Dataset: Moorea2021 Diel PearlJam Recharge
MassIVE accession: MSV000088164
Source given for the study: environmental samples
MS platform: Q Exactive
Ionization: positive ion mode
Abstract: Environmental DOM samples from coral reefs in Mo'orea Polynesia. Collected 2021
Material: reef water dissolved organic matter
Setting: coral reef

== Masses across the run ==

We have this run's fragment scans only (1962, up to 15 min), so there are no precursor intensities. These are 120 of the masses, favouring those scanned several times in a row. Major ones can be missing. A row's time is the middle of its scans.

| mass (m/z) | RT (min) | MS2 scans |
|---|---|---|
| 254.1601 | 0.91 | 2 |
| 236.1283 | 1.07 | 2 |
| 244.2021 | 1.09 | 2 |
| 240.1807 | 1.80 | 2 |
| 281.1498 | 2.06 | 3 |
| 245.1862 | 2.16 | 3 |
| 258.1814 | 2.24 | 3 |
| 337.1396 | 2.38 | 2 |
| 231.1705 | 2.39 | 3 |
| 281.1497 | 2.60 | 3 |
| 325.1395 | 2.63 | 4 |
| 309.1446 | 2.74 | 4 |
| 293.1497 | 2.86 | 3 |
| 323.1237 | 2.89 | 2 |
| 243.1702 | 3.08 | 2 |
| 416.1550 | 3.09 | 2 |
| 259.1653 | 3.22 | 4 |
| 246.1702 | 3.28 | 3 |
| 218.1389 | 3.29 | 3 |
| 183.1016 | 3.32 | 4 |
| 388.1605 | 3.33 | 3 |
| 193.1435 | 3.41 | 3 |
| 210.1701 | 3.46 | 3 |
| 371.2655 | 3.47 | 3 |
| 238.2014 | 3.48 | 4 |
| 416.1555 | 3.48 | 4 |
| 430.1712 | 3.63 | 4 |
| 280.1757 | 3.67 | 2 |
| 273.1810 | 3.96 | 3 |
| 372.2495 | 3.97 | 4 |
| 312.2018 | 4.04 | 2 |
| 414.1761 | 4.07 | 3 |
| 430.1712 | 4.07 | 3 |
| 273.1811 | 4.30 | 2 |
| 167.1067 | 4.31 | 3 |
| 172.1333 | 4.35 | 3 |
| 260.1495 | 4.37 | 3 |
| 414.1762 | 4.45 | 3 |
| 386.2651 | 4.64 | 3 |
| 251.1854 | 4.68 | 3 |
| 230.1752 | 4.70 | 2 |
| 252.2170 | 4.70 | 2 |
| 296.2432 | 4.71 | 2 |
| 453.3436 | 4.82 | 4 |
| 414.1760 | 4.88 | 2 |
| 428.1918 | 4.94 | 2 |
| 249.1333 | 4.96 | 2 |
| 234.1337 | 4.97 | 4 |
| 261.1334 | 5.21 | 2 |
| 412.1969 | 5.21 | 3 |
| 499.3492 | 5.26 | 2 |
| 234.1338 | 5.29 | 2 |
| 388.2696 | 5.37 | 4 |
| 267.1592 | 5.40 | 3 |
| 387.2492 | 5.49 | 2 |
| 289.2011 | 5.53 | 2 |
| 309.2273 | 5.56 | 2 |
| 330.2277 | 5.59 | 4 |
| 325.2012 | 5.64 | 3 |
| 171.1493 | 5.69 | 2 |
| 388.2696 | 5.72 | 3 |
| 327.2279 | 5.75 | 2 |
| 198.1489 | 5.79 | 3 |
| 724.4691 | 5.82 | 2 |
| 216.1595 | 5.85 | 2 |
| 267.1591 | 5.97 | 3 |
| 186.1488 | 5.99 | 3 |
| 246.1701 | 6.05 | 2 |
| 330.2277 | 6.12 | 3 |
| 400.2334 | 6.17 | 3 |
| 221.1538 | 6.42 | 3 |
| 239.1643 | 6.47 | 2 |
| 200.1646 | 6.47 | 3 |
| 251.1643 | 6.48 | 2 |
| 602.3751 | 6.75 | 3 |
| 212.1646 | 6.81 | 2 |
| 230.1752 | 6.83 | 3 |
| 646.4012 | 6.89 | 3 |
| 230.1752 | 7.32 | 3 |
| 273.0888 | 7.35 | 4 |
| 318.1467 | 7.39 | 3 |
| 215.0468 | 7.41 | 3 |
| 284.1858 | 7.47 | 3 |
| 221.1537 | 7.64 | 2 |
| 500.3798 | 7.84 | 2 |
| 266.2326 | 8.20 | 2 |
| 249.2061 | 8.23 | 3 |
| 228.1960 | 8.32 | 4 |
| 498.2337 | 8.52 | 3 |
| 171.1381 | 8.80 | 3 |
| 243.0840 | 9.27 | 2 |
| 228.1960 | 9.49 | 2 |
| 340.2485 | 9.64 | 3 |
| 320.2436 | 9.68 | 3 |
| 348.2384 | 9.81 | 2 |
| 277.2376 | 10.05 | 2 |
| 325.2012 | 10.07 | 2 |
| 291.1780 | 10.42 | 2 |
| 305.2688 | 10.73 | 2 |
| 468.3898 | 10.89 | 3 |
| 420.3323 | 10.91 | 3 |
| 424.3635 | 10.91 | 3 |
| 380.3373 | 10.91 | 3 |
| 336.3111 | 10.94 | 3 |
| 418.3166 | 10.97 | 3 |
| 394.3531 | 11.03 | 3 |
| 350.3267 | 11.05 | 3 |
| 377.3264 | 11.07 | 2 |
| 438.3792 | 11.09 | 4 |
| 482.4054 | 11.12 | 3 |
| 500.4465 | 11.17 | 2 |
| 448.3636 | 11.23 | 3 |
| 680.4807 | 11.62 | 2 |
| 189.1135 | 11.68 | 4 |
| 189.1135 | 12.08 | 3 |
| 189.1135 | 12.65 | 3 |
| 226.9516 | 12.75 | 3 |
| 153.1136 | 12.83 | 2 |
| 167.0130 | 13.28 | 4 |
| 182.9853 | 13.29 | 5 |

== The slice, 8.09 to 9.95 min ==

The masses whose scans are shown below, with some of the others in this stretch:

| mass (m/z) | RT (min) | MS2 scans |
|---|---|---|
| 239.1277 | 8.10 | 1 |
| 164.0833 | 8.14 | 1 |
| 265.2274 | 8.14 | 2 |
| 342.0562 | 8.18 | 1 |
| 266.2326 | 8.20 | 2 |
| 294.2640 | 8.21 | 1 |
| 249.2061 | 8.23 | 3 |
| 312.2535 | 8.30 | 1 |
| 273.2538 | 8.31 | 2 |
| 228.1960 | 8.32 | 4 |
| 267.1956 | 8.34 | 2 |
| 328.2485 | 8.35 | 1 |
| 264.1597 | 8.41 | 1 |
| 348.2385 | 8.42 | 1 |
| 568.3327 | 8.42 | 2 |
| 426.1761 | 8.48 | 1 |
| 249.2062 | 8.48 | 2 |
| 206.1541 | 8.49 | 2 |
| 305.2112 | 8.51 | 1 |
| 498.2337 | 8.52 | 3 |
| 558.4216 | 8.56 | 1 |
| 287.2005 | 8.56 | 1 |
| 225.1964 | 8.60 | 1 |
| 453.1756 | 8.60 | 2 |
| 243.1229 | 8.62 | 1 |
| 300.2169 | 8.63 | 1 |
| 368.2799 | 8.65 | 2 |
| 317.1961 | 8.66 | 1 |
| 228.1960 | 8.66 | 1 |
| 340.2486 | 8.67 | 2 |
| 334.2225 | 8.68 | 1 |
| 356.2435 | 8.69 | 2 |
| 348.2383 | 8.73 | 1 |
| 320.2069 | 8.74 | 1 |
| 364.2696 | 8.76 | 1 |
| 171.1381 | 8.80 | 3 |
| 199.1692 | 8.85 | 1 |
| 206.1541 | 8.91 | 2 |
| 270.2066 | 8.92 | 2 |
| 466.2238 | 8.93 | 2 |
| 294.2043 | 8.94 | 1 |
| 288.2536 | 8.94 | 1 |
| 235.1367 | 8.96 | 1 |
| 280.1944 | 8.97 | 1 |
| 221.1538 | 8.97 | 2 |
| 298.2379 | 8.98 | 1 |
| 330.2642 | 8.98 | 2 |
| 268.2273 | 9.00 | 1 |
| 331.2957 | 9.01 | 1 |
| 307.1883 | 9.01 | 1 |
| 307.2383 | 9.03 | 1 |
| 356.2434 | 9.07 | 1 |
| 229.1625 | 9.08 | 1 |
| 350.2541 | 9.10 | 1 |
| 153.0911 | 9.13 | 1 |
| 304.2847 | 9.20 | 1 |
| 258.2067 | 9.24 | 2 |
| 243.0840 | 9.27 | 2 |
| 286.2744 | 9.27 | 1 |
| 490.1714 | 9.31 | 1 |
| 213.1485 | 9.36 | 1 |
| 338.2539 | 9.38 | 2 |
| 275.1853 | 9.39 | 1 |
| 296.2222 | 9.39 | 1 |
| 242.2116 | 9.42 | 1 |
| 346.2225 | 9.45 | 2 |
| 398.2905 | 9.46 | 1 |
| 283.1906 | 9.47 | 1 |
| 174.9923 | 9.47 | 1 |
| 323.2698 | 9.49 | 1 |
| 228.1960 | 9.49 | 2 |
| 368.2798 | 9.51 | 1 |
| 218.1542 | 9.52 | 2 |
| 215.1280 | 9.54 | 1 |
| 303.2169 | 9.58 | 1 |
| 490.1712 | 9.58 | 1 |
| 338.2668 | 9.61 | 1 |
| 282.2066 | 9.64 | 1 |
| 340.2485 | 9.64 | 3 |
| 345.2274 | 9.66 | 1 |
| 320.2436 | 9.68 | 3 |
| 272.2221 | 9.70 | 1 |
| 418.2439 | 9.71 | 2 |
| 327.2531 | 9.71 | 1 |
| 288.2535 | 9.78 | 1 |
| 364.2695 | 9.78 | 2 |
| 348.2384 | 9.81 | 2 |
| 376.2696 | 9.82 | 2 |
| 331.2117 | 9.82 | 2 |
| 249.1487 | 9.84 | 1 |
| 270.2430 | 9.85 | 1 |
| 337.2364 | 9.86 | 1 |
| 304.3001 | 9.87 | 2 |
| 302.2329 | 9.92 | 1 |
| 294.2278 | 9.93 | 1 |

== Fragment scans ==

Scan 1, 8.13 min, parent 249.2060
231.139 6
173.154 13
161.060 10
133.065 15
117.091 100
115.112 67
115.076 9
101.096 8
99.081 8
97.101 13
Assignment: Ion C13H29O4+, likely [M+H]+ of C13H28O4; structure open. Confidence 0.97. Class: Organooxygen compounds.
Peak formulas, by exact mass: 97.101 = C7H13+ | 99.081 = C6H11O+ | 101.096 = C6H13O+ (loss of C7H16O3) | 115.076 = C6H11O2+ | 115.112 = C7H15O+ (loss of C6H14O3) | 117.091 = C6H13O2+ (loss of C7H16O2) | 173.154 = C10H21O2+ (loss of C3H8O2)

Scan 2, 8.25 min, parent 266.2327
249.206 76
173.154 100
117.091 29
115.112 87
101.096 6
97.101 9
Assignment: Comes out with scan 1, and the two masses fit one molecule, C13H28O4, as [M+H]+ there and [M+NH4]+ here. Likely Tri(propylene glycol) butyl ether, CCCCOCC(C)OCC(C)OCC(C)O (C13H28O4, [M+NH4]+). Confidence 0.71. Class: Organooxygen compounds.
Ranked candidates for C13H28O4 [M+NH4]+: Tri(propylene glycol) butyl ether, CCCCOCC(C)OCC(C)OCC(C)O (71%) | 3-[3-(3-butoxypropoxy)propoxy]propan-1-ol, CCCCOCCCOCCCOCCCO (8%) | other (21%)
Peak formulas, by exact mass: 97.101 = C7H13+ | 101.096 = C6H13O+ | 115.112 = C7H15O+ from *C(C)COCCCC | 117.091 = C6H13O2+ from *CC(C)OCC(C)O | 173.154 = C10H21O2+ from *C(C)COC(C)COCCCC | 249.206 = C13H29O4+ (loss of NH3)

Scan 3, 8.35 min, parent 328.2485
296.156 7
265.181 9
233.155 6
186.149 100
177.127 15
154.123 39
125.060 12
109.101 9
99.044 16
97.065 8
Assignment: Ion C18H34NO4+, likely [M+H]+ of C18H33NO4; structure open. Confidence 0.84.
Peak formulas, by exact mass: 97.065 = C6H9O+ | 99.044 = C5H7O2+ | 109.101 = C8H13+ | 125.060 = C7H9O2+ | 154.123 = C9H16NO+ (loss of C9H18O3) | 177.127 = C12H17O+ | 186.149 = C10H20NO2+ (loss of C8H14O2) | 265.181 = C16H25O3+

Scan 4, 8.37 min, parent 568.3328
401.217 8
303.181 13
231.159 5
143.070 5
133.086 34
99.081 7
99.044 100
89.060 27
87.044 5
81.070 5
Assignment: Ion C26H50NO12+, likely [M+NH4]+ of C26H46O12; structure open. Confidence 0.98. Class: Carboxylic acids and derivatives.
Peak formulas, by exact mass: 81.070 = C6H9+ | 87.044 = C4H7O2+ | 89.060 = C4H9O2+ | 99.044 = C5H7O2+ | 99.081 = C6H11O+ | 133.086 = C6H13O3+ | 143.070 = C7H11O3+ | 231.159 = C12H23O4+ | 303.181 = C15H27O6+

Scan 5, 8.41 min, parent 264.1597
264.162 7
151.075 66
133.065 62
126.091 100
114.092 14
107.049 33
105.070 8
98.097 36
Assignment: Ion formula C15H22NO3+; adduct and structure open. Confidence 1.00.
Peak formulas, by exact mass: 98.097 = C6H12N+ (loss of C9H10O3) | 105.070 = C8H9+ (loss of C7H13NO3) | 107.049 = C7H7O+ (loss of C8H15NO2) | 114.092 = C6H12NO+ (loss of C9H10O2) | 126.091 = C7H12NO+ (loss of C8H10O2) | 133.065 = C9H9O+ (loss of C6H13NO2) | 151.075 = C9H11O2+ (loss of C6H11NO) | 264.162 = C15H22NO3+ (precursor)

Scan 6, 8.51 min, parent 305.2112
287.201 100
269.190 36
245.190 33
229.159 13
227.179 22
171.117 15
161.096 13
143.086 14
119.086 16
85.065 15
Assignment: Level 3: related to the [M+H]+ ion of androstanedione, CC12CCC3C(CCC4CC(=O)CCC43C)C1CCC2=O, with +O (+15.9949 Da). (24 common, 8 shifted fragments) Formula C19H28O3, [M+H]+. The link is tentative.
Peak formulas, by exact mass: 119.086 = C9H11+ (loss of C10H18O3) | 161.096 = C11H13O+ (loss of C8H16O2) | 171.117 = C13H15+ (loss of C6H14O3) | 227.179 = C17H23+ (loss of C2H6O3) | 229.159 = C16H21O+ (loss of C3H8O2) | 245.190 = C17H25O+ (loss of C2H4O2) | 269.190 = C19H25O+ (loss of 2 H2O) | 287.201 = C19H27O2+ (loss of H2O)

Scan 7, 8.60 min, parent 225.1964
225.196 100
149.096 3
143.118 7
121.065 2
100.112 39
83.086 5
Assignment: Best structure, with high confidence: Dicyclohexylurea, O=C(NC1CCCCC1)NC1CCCCC1 (C13H24N2O, [M+H]+). Confidence 0.97. Class: Organic carbonic acids and derivatives.
Ranked candidates for C13H24N2O [M+H]+: Dicyclohexylurea, O=C(NC1CCCCC1)NC1CCCCC1 (97%) | other (3%)
Peak formulas, by exact mass: 83.086 = C6H11+ from *C1CCCCC1 | 100.112 = C6H14N+ from *NC1CCCCC1 | 121.065 = C8H9O+ | 143.118 = C7H15N2O+ from *NC(=O)NC1CCCCC1 | 225.196 = C13H25N2O+ (precursor)

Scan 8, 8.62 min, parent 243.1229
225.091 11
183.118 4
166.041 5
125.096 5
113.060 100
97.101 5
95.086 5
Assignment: Ion formula probably C12H19O5+. Another ion of the same compound would help confirm this. Confidence 0.86.
Peak formulas, by exact mass: 95.086 = C7H11+ (loss of C5H8O5) | 97.101 = C7H13+ (loss of C5H6O5) | 113.060 = C6H9O2+ (loss of C6H10O3) | 125.096 = C8H13O+ (loss of C4H6O4)

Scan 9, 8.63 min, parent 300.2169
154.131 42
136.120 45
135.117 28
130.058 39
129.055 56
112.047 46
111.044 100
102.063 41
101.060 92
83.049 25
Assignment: Ion C16H30NO4+, likely [M+NH4]+ of C16H26O4; structure open. Confidence 0.82.
Peak formulas, by exact mass: 83.049 = C5H7O+ | 101.060 = C5H9O2+ (loss of C11H21NO2) | 111.044 = C6H7O2+ (loss of C10H23NO2) | 129.055 = C6H9O3+ (loss of C10H21NO) | 135.117 = C10H15+ (loss of C6H15NO4)

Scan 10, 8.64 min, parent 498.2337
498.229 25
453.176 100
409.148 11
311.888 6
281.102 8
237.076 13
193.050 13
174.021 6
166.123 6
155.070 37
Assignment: Ion formula probably C24H36NO10+. The call may need more than this one scan. Confidence 0.58.
Peak formulas, by exact mass: 155.070 = C8H11O3+ | 166.123 = C10H16NO+ | 193.050 = C10H9O4+ | 237.076 = C12H13O5+ | 281.102 = C14H17O6+ | 453.176 = C22H29O10+ (loss of C2H7N) | 498.229 = C24H36NO10+ (precursor)

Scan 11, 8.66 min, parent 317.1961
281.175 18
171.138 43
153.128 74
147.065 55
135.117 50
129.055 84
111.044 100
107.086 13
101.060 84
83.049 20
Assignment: Ion C16H29O6+, likely [M+H]+ of C16H28O6; structure open. Confidence 0.96.
Peak formulas, by exact mass: 83.049 = C5H7O+ | 101.060 = C5H9O2+ | 107.086 = C8H11+ | 111.044 = C6H7O2+ | 129.055 = C6H9O3+ (loss of C10H20O3) | 135.117 = C10H15+ (loss of C6H14O6) | 147.065 = C6H11O4+ (loss of C10H18O2) | 153.128 = C10H17O+ (loss of C6H12O5) | 171.138 = C10H19O2+ (loss of C6H10O4) | 281.175 = C16H25O4+ (loss of 2 H2O)

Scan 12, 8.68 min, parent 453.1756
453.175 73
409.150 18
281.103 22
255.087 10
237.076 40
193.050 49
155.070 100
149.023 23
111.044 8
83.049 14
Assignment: Ion formula probably C22H29O10+. Confidence 0.81. Class: Carboxylic acids and derivatives.
Peak formulas, by exact mass: 83.049 = C5H7O+ | 111.044 = C6H7O2+ | 149.023 = C8H5O3+ | 155.070 = C8H11O3+ | 193.050 = C10H9O4+ | 237.076 = C12H13O5+ | 255.087 = C12H15O6+ (loss of C10H14O4) | 281.103 = C14H17O6+ (loss of C8H12O4) | 409.150 = C20H25O9+ (loss of C2H4O) | 453.175 = C22H29O10+ (precursor)

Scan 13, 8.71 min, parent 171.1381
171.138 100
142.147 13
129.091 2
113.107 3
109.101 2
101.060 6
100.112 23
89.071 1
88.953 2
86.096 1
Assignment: Ion C10H19O2+, likely [M+H]+ of C10H18O2; structure open.

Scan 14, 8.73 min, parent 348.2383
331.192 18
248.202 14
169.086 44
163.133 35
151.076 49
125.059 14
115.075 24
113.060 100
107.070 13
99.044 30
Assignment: Ion formula probably C17H34NO6+. Confidence 0.51.
Peak formulas, by exact mass: 99.044 = C5H7O2+ | 107.070 = C4H11O3+ | 113.060 = C6H9O2+ | 115.075 = C6H11O2+ | 125.059 = C7H9O2+ | 151.076 = C9H11O2+ | 163.133 = C8H19O3+ (loss of C9H15NO3) | 169.086 = C9H13O3+

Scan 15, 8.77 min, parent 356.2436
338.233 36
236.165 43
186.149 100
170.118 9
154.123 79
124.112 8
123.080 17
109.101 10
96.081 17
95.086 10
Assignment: Ion C19H34NO5+, likely [M+H]+ of C19H33NO5; structure open. Confidence 0.83.
Peak formulas, by exact mass: 95.086 = C7H11+ | 96.081 = C6H10N+ | 109.101 = C8H13+ | 123.080 = C8H11O+ | 124.112 = C8H14N+ | 154.123 = C9H16NO+ | 170.118 = C9H16NO2+ (loss of C10H18O3) | 186.149 = C10H20NO2+ (loss of C9H14O3) | 236.165 = C14H22NO2+ (loss of C5H12O3) | 338.233 = C19H32NO4+ (loss of H2O)

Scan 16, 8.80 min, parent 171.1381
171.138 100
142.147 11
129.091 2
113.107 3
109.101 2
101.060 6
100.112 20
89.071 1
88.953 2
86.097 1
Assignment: Ion C10H19O2+, likely [M+H]+ of C10H18O2; structure open.

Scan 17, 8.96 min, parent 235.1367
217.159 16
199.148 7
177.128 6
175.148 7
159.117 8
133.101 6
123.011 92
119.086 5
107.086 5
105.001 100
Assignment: Candidate ion formulas, none certain: C11H23O3S+, score 0.38.

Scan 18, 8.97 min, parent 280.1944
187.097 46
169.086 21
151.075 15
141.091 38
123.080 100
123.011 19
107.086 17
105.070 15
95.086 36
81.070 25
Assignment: Ion C13H30NO3S+, likely [M+NH4]+ of C13H26O3S; structure open. This scan alone may not settle the call. Confidence 0.73.
Peak formulas, by exact mass: 81.070 = C6H9+ | 95.086 = C7H11+ | 105.070 = C8H9+ | 107.086 = C8H11+ | 123.011 = C3H7O3S+ (loss of C10H23N) | 123.080 = C8H11O+ | 141.091 = C8H13O2+

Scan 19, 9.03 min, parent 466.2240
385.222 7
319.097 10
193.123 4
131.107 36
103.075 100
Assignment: Low-mass fragments fit 131.107 C7H15O2+, 103.075 C5H11O2+. Candidate ion formulas, none certain: C22H37NNaO6S+, score 0.12.

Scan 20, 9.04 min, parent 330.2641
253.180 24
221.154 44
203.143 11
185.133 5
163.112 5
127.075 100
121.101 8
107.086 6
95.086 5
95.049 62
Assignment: Ion C18H36NO4+, likely [M+NH4]+ of C18H32O4; structure open. Confidence 0.89.
Peak formulas, by exact mass: 95.049 = C6H7O+ | 95.086 = C7H11+ | 107.086 = C8H11+ | 121.101 = C9H13+ | 127.075 = C7H11O2+ | 163.112 = C11H15O+ | 253.180 = C15H25O3+

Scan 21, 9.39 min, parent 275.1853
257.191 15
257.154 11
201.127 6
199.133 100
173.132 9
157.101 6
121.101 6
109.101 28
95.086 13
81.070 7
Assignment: Ion C14H27O5+, likely [M+H]+ of C14H26O5; structure open. This scan alone may not settle the call. Confidence 0.78.
Peak formulas, by exact mass: 81.070 = C6H9+ (loss of C8H18O5) | 95.086 = C7H11+ (loss of C7H16O5) | 109.101 = C8H13+ (loss of C6H14O5) | 121.101 = C9H13+ | 157.101 = C12H13+ | 173.132 = C13H17+ | 199.133 = C11H19O3+ (loss of C3H8O2)

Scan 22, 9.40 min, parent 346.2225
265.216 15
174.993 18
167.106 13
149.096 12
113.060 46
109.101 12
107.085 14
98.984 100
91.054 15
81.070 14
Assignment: Ion C17H32NO6+, likely [M+NH4]+ of C17H28O6; structure open. This scan alone may not settle the call. Confidence 0.92.
Peak formulas, by exact mass: 81.070 = C6H9+ | 91.054 = C7H7+ | 107.085 = C8H11+ | 109.101 = C8H13+ | 113.060 = C6H9O2+ | 149.096 = C10H13O+ | 167.106 = C10H15O2+ (loss of C7H17NO4)

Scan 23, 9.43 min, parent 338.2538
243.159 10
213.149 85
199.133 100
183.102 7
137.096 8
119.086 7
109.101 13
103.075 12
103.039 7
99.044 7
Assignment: Ion C16H36NO6+, likely [M+NH4]+ of C16H32O6; structure open. Much of the strong signal is not assigned to this ion.

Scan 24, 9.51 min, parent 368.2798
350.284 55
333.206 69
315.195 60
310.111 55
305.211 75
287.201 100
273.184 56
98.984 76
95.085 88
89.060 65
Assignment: Ion formula C21H38NO4+; adduct and structure open. Confidence 0.99.
Peak formulas, by exact mass: 95.085 = C7H11+ | 273.184 = C18H25O2+ | 287.201 = C19H27O2+ | 305.211 = C19H29O3+

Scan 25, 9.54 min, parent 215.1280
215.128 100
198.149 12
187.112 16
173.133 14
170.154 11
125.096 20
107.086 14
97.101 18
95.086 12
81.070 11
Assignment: Ion formula C11H19O4+; adduct and structure open. Confidence 1.00.
Ranked candidates: Ethylene azelate, O=C1CCCCCCCC(=O)OCCO1 as [M+H]+ (16%) | 9-(2-hydroxyethoxy)-9-oxononanoic acid, O=C(O)CCCCCCCC(=O)OCCO as [M+H-H2O]+ (in silico) (8%) | other (76%)
Peak formulas, by exact mass: 81.070 = C6H9+ (loss of C5H10O4) | 95.086 = C7H11+ (loss of C4H8O4) | 97.101 = C7H13+ (loss of C4H6O4) | 107.086 = C8H11+ (loss of C3H8O4) | 125.096 = C8H13O+ (loss of C3H6O3) | 215.128 = C11H19O4+ (precursor)

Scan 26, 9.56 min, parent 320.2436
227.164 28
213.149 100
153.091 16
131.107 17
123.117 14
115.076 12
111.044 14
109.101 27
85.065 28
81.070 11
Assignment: Ion formula probably C16H34NO5+. Another ion of the same compound would help confirm this. Confidence 0.85.
Peak formulas, by exact mass: 81.070 = C6H9+ | 85.065 = C5H9O+ | 109.101 = C8H13+ | 111.044 = C6H7O2+ | 115.076 = C6H11O2+ | 123.117 = C9H15+ | 131.107 = C7H15O2+ (loss of C9H19NO3) | 153.091 = C9H13O2+ | 227.164 = C13H23O3+

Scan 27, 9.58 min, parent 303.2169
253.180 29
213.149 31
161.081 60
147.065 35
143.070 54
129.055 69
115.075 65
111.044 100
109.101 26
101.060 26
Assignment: Ion C16H31O5+, likely [M+H]+ of C16H30O5; structure open. Confidence 0.99.
Peak formulas, by exact mass: 101.060 = C5H9O2+ | 109.101 = C8H13+ (loss of C8H18O5) | 111.044 = C6H7O2+ | 115.075 = C6H11O2+ (loss of C10H20O3) | 129.055 = C6H9O3+ (loss of C10H22O2) | 143.070 = C7H11O3+ (loss of C9H20O2) | 147.065 = C6H11O4+ (loss of C10H20O) | 161.081 = C7H13O4+ (loss of C9H18O) | 213.149 = C12H21O3+ (loss of C4H10O2) | 253.180 = C15H25O3+

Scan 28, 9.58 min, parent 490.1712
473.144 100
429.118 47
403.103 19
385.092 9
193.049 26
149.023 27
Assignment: Ion C24H28NO10+, likely [M+NH4]+ of C24H24O10; structure open. Confidence 0.98. Class: Carboxylic acids and derivatives.
Ranked candidates for C24H24O10 [M+NH4]+: O=C1OCCOCCOC(=O)c2ccc(cc2)C(=O)OCCOCCOC(=O)c2ccc1cc2 (22%) | O=C1OCCOCCOC(=O)c2cccc(c2)C(=O)OCCOCCOC(=O)c2cccc1c2 (13%) | O=C1OCCOCCOC(=O)c2ccccc2C(=O)OCCOCCOC(=O)c2ccccc21 (5%) | other (60%)
Peak formulas, by exact mass: 149.023 = C8H5O3+ | 193.049 = C10H9O4+ | 385.092 = C20H17O8+ (loss of C4H11NO2) | 403.103 = C20H19O9+ (loss of C4H9NO) | 429.118 = C22H21O9+ (loss of C2H7NO) | 473.144 = C24H25O10+ (loss of NH3)

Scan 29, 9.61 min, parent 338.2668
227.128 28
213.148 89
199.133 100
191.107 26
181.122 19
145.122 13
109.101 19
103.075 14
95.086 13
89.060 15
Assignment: Ion formula probably C20H36NO3+. Confidence 0.71.
Peak formulas, by exact mass: 95.086 = C7H11+ | 103.075 = C5H11O2+ | 109.101 = C8H13+ | 145.122 = C8H17O2+ (loss of C12H19NO) | 181.122 = C11H17O2+ (loss of C9H19NO) | 199.133 = C11H19O3+ (loss of C9H17N) | 213.148 = C12H21O3+ (loss of C8H15N)

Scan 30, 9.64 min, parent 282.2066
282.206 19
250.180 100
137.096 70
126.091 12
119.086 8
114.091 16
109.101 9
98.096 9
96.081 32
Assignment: Ion formula C16H28NO3+; adduct and structure open. Confidence 0.99.
Peak formulas, by exact mass: 96.081 = C6H10N+ (loss of C10H18O3) | 98.096 = C6H12N+ (loss of C10H16O3) | 109.101 = C8H13+ (loss of C8H15NO3) | 114.091 = C6H12NO+ (loss of C10H16O2) | 119.086 = C9H11+ (loss of C7H17NO3) | 126.091 = C7H12NO+ (loss of C9H16O2) | 137.096 = C9H13O+ (loss of C7H15NO2) | 250.180 = C15H24NO2+ (loss of CH4O) | 282.206 = C16H28NO3+ (precursor)

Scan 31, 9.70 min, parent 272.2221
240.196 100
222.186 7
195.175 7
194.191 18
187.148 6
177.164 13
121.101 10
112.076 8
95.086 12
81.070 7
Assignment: Ion formula C15H30NO3+; adduct and structure open. Confidence 1.00.
Peak formulas, by exact mass: 81.070 = C6H9+ (loss of C9H21NO3) | 95.086 = C7H11+ (loss of C8H19NO3) | 112.076 = C6H10NO+ (loss of C9H20O2) | 121.101 = C9H13+ | 177.164 = C13H21+ | 187.148 = C14H19+ | 194.191 = C13H24N+ (loss of C2H6O3) | 195.175 = C13H23O+ (loss of C2H7NO2) | 222.186 = C14H24NO+ | 240.196 = C14H26NO2+ (loss of CH4O)

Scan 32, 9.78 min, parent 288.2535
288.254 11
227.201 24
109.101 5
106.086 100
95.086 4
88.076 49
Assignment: [M+H]+, C16H33NO3, CCCCCCCCCCCC(=O)N(CCO)CCO, Lauryl diethanolamide [level 2] Chain isomers are possible. Belongs to Lipids and lipid-like molecules > Fatty Acyls.
Peak formulas, by exact mass: 88.076 = C4H10NO+ | 95.086 = C7H11+ | 106.086 = C4H12NO2+ (loss of C12H22O) | 109.101 = C8H13+ | 227.201 = C14H27O2+ (loss of C2H7NO) | 288.254 = C16H34NO3+ (precursor)

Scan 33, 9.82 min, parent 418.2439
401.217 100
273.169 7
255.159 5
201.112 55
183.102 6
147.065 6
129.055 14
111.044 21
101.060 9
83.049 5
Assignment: Ion formula C20H36NO8+; adduct and structure open. Confidence 1.00.
Peak formulas, by exact mass: 83.049 = C5H7O+ | 101.060 = C5H9O2+ | 111.044 = C6H7O2+ | 129.055 = C6H9O3+ | 147.065 = C6H11O4+ | 183.102 = C10H15O3+ | 201.112 = C10H17O4+ | 255.159 = C14H23O4+ (loss of C6H13NO4) | 273.169 = C14H25O5+ (loss of C6H11NO3) | 401.217 = C20H33O8+ (loss of NH3)

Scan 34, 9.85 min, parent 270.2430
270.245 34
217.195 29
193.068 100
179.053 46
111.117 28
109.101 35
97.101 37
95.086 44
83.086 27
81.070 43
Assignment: Ion formula C16H32NO2+; adduct and structure open. Confidence 0.99.
Peak formulas, by exact mass: 81.070 = C6H9+ (loss of C10H23NO2) | 83.086 = C6H11+ (loss of C10H21NO2) | 95.086 = C7H11+ (loss of C9H21NO2) | 97.101 = C7H13+ (loss of C9H19NO2) | 109.101 = C8H13+ (loss of C8H19NO2) | 111.117 = C8H15+ (loss of C8H17NO2) | 217.195 = C16H25+ (loss of 2 H2O + NH3) | 270.245 = C16H32NO2+ (precursor)

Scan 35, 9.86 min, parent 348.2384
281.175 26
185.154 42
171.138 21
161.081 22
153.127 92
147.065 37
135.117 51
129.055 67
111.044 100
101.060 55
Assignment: Ion C17H34NO6+, likely [M+NH4]+ of C17H30O6; structure open. Confidence 1.00. Class: Fatty Acyls.
Peak formulas, by exact mass: 101.060 = C5H9O2+ | 111.044 = C6H7O2+ | 129.055 = C6H9O3+ | 135.117 = C10H15+ | 147.065 = C6H11O4+ | 153.127 = C10H17O+ (loss of C7H17NO5) | 161.081 = C7H13O4+ (loss of C10H21NO2) | 171.138 = C10H19O2+ (loss of C7H15NO4) | 185.154 = C11H21O2+ (loss of C6H13NO4) | 281.175 = C16H25O4+

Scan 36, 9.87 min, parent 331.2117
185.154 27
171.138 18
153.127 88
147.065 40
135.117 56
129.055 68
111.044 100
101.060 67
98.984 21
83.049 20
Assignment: Comes out with scan 35, and the two masses fit one molecule, C17H30O6, as [M+NH4]+ there and [M+H]+ here. So this ion is probably C17H31O6+.
Peak formulas, by exact mass: 83.049 = C5H7O+ | 101.060 = C5H9O2+ | 111.044 = C6H7O2+ | 129.055 = C6H9O3+ | 135.117 = C10H15+ (loss of C7H16O6) | 147.065 = C6H11O4+ (loss of C11H20O2) | 153.127 = C10H17O+ (loss of C7H14O5) | 171.138 = C10H19O2+ (loss of C7H12O4) | 185.154 = C11H21O2+ (loss of C6H10O4)

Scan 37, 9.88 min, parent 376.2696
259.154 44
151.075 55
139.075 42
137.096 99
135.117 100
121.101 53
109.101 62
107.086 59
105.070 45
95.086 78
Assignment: Ion formula probably C19H38NO6+. Confidence 0.72.
Peak formulas, by exact mass: 95.086 = C7H11+ | 105.070 = C8H9+ | 107.086 = C8H11+ | 109.101 = C8H13+ | 121.101 = C9H13+ | 135.117 = C10H15+ | 137.096 = C9H13O+ | 139.075 = C8H11O2+ | 151.075 = C9H11O2+ | 259.154 = C13H23O5+ (loss of C6H15NO)

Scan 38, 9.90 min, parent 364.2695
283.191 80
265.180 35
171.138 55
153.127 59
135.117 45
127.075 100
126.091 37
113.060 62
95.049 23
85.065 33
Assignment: Ion formula C18H38NO6+; adduct and structure open. Confidence 0.99.
Peak formulas, by exact mass: 85.065 = C5H9O+ | 95.049 = C6H7O+ | 113.060 = C6H9O2+ | 127.075 = C7H11O2+ | 135.117 = C10H15+ | 153.127 = C10H17O+ | 171.138 = C10H19O2+ (loss of C8H19NO4) | 265.180 = C16H25O3+ | 283.191 = C16H27O4+

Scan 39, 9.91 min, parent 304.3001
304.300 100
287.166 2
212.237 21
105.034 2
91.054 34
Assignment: [M]+ of C21H38N: Benzododecinium, CCCCCCCCCCCC[N+](C)(C)Cc1ccccc1, or an isomer much like it. Confidence 0.96. Class: Benzene and substituted derivatives.
Peak formulas, by exact mass: 91.054 = C7H7+ | 212.237 = C14H30N+ (loss of C7H8) | 304.300 = C21H38N+ (precursor)

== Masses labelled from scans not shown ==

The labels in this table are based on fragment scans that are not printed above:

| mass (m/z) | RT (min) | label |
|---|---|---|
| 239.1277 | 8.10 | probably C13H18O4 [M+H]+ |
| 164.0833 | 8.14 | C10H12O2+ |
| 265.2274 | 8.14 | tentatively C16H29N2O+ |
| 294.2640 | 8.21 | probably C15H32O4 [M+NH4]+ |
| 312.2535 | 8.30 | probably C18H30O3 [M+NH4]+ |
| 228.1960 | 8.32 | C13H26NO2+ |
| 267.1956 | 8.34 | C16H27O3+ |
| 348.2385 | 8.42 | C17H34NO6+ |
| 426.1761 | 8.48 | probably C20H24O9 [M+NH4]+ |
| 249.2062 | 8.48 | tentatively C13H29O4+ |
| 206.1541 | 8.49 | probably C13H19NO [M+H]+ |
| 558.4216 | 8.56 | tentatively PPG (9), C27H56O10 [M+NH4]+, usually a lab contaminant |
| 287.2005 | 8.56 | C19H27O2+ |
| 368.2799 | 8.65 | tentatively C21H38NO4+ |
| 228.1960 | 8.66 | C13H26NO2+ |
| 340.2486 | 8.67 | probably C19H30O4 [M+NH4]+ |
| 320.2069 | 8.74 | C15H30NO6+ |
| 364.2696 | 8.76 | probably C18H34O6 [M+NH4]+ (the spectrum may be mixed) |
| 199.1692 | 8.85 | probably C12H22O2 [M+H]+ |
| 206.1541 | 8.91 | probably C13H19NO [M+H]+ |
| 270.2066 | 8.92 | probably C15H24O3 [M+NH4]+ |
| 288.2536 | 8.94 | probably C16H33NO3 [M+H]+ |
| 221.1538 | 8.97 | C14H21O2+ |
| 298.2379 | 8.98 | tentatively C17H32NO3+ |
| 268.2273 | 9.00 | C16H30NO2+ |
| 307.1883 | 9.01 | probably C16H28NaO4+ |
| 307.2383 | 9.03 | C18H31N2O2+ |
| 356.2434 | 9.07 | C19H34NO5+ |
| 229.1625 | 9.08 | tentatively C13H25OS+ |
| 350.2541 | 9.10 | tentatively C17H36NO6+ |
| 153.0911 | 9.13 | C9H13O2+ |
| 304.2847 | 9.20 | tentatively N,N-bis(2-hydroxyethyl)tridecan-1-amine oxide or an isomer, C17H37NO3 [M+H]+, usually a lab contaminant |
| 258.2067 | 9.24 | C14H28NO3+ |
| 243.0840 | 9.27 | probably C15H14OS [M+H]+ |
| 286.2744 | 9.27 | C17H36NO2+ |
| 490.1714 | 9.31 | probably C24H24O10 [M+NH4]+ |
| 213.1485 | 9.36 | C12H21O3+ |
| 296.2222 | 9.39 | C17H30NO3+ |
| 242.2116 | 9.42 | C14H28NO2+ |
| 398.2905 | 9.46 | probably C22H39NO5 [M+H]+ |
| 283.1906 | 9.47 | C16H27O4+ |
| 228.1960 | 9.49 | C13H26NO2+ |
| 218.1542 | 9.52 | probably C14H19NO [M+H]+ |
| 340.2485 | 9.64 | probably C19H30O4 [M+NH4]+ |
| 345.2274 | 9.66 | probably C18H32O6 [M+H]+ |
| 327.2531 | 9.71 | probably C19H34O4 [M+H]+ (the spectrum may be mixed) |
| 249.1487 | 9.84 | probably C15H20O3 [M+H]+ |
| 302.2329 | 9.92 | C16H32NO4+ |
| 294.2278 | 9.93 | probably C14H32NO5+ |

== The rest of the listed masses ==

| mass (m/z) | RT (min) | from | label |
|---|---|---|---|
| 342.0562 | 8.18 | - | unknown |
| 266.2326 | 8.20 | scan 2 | likely Tri(propylene glycol) butyl ether, C13H28O4 [M+NH4]+, usually a lab contaminant |
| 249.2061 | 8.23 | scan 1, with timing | probably [M+H]+ of the molecule that gives 266.2326 (likely Tri(propylene glycol) butyl ether), usually a lab contaminant |
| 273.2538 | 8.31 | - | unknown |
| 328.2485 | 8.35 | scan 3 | probably C18H33NO4 [M+H]+ |
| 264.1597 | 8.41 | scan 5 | C15H22NO3+ |
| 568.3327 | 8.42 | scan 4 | probably C26H46O12 [M+NH4]+ |
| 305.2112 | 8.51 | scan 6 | probably C19H28O3 [M+H]+ |
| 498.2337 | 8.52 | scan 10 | tentatively C24H36NO10+ |
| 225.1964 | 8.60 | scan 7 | Dicyclohexylurea, C13H24N2O [M+H]+, usually a lab contaminant |
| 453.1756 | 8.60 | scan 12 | tentatively C22H29O10+ |
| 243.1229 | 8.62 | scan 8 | tentatively C12H19O5+ |
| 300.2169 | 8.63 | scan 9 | probably C16H26O4 [M+NH4]+ |
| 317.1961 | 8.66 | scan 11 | probably C16H28O6 [M+H]+ |
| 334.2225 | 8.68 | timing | probably [M+NH4]+ of the molecule that gives 317.1961 (C16H28O6) |
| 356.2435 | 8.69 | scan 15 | probably C19H33NO5 [M+H]+ |
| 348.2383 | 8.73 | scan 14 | tentatively C17H34NO6+ |
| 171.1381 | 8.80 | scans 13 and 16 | probably C10H18O2 [M+H]+ |
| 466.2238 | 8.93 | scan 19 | unknown |
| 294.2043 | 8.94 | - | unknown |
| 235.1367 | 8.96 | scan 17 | unknown |
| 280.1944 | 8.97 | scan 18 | probably C13H26O3S [M+NH4]+ |
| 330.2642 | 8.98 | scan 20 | probably C18H32O4 [M+NH4]+ |
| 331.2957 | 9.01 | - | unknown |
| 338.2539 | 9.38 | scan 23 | probably C16H32O6 [M+NH4]+ (the spectrum may be mixed) |
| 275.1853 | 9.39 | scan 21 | probably C14H26O5 [M+H]+ |
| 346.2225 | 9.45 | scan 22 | probably C17H28O6 [M+NH4]+ |
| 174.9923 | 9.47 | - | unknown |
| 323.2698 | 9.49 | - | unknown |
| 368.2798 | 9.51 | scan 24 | C21H38NO4+ |
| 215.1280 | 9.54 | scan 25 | C11H19O4+ |
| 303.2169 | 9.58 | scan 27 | probably C16H30O5 [M+H]+ |
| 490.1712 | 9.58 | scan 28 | probably C24H24O10 [M+NH4]+ |
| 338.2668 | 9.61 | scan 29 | tentatively C20H36NO3+ |
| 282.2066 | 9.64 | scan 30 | C16H28NO3+ |
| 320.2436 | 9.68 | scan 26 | tentatively C16H34NO5+ |
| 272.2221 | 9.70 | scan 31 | C15H30NO3+ |
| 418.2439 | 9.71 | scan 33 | C20H36NO8+ |
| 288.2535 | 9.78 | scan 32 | putatively Lauryl diethanolamide or an isomer, C16H33NO3 [M+H]+, usually a lab contaminant |
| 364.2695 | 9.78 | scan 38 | C18H38NO6+ |
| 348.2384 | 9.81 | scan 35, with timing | probably [M+NH4]+ of the molecule that gives 331.2117 (C17H30O6) |
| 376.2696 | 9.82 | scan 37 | tentatively C19H38NO6+ |
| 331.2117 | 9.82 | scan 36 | probably C17H30O6 [M+H]+ |
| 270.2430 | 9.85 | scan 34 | C16H32NO2+ |
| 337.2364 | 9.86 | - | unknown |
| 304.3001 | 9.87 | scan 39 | Benzododecinium or an isomer, C21H38N [M]+, usually a lab contaminant |

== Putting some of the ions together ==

- At 8.20 min, 2 masses probably come from one molecule, likely Tri(propylene glycol) butyl ether (C13H28O4), usually a lab contaminant: 266.2326 [M+NH4]+ and 249.2061 [M+H]+.
- At 8.66 min, 2 masses probably come from one molecule, C16H28O6: 317.1961 [M+H]+ and 334.2225 [M+NH4]+.
- At 9.82 min, 2 masses probably come from one molecule, C17H30O6: 331.2117 [M+H]+ and 348.2384 [M+NH4]+.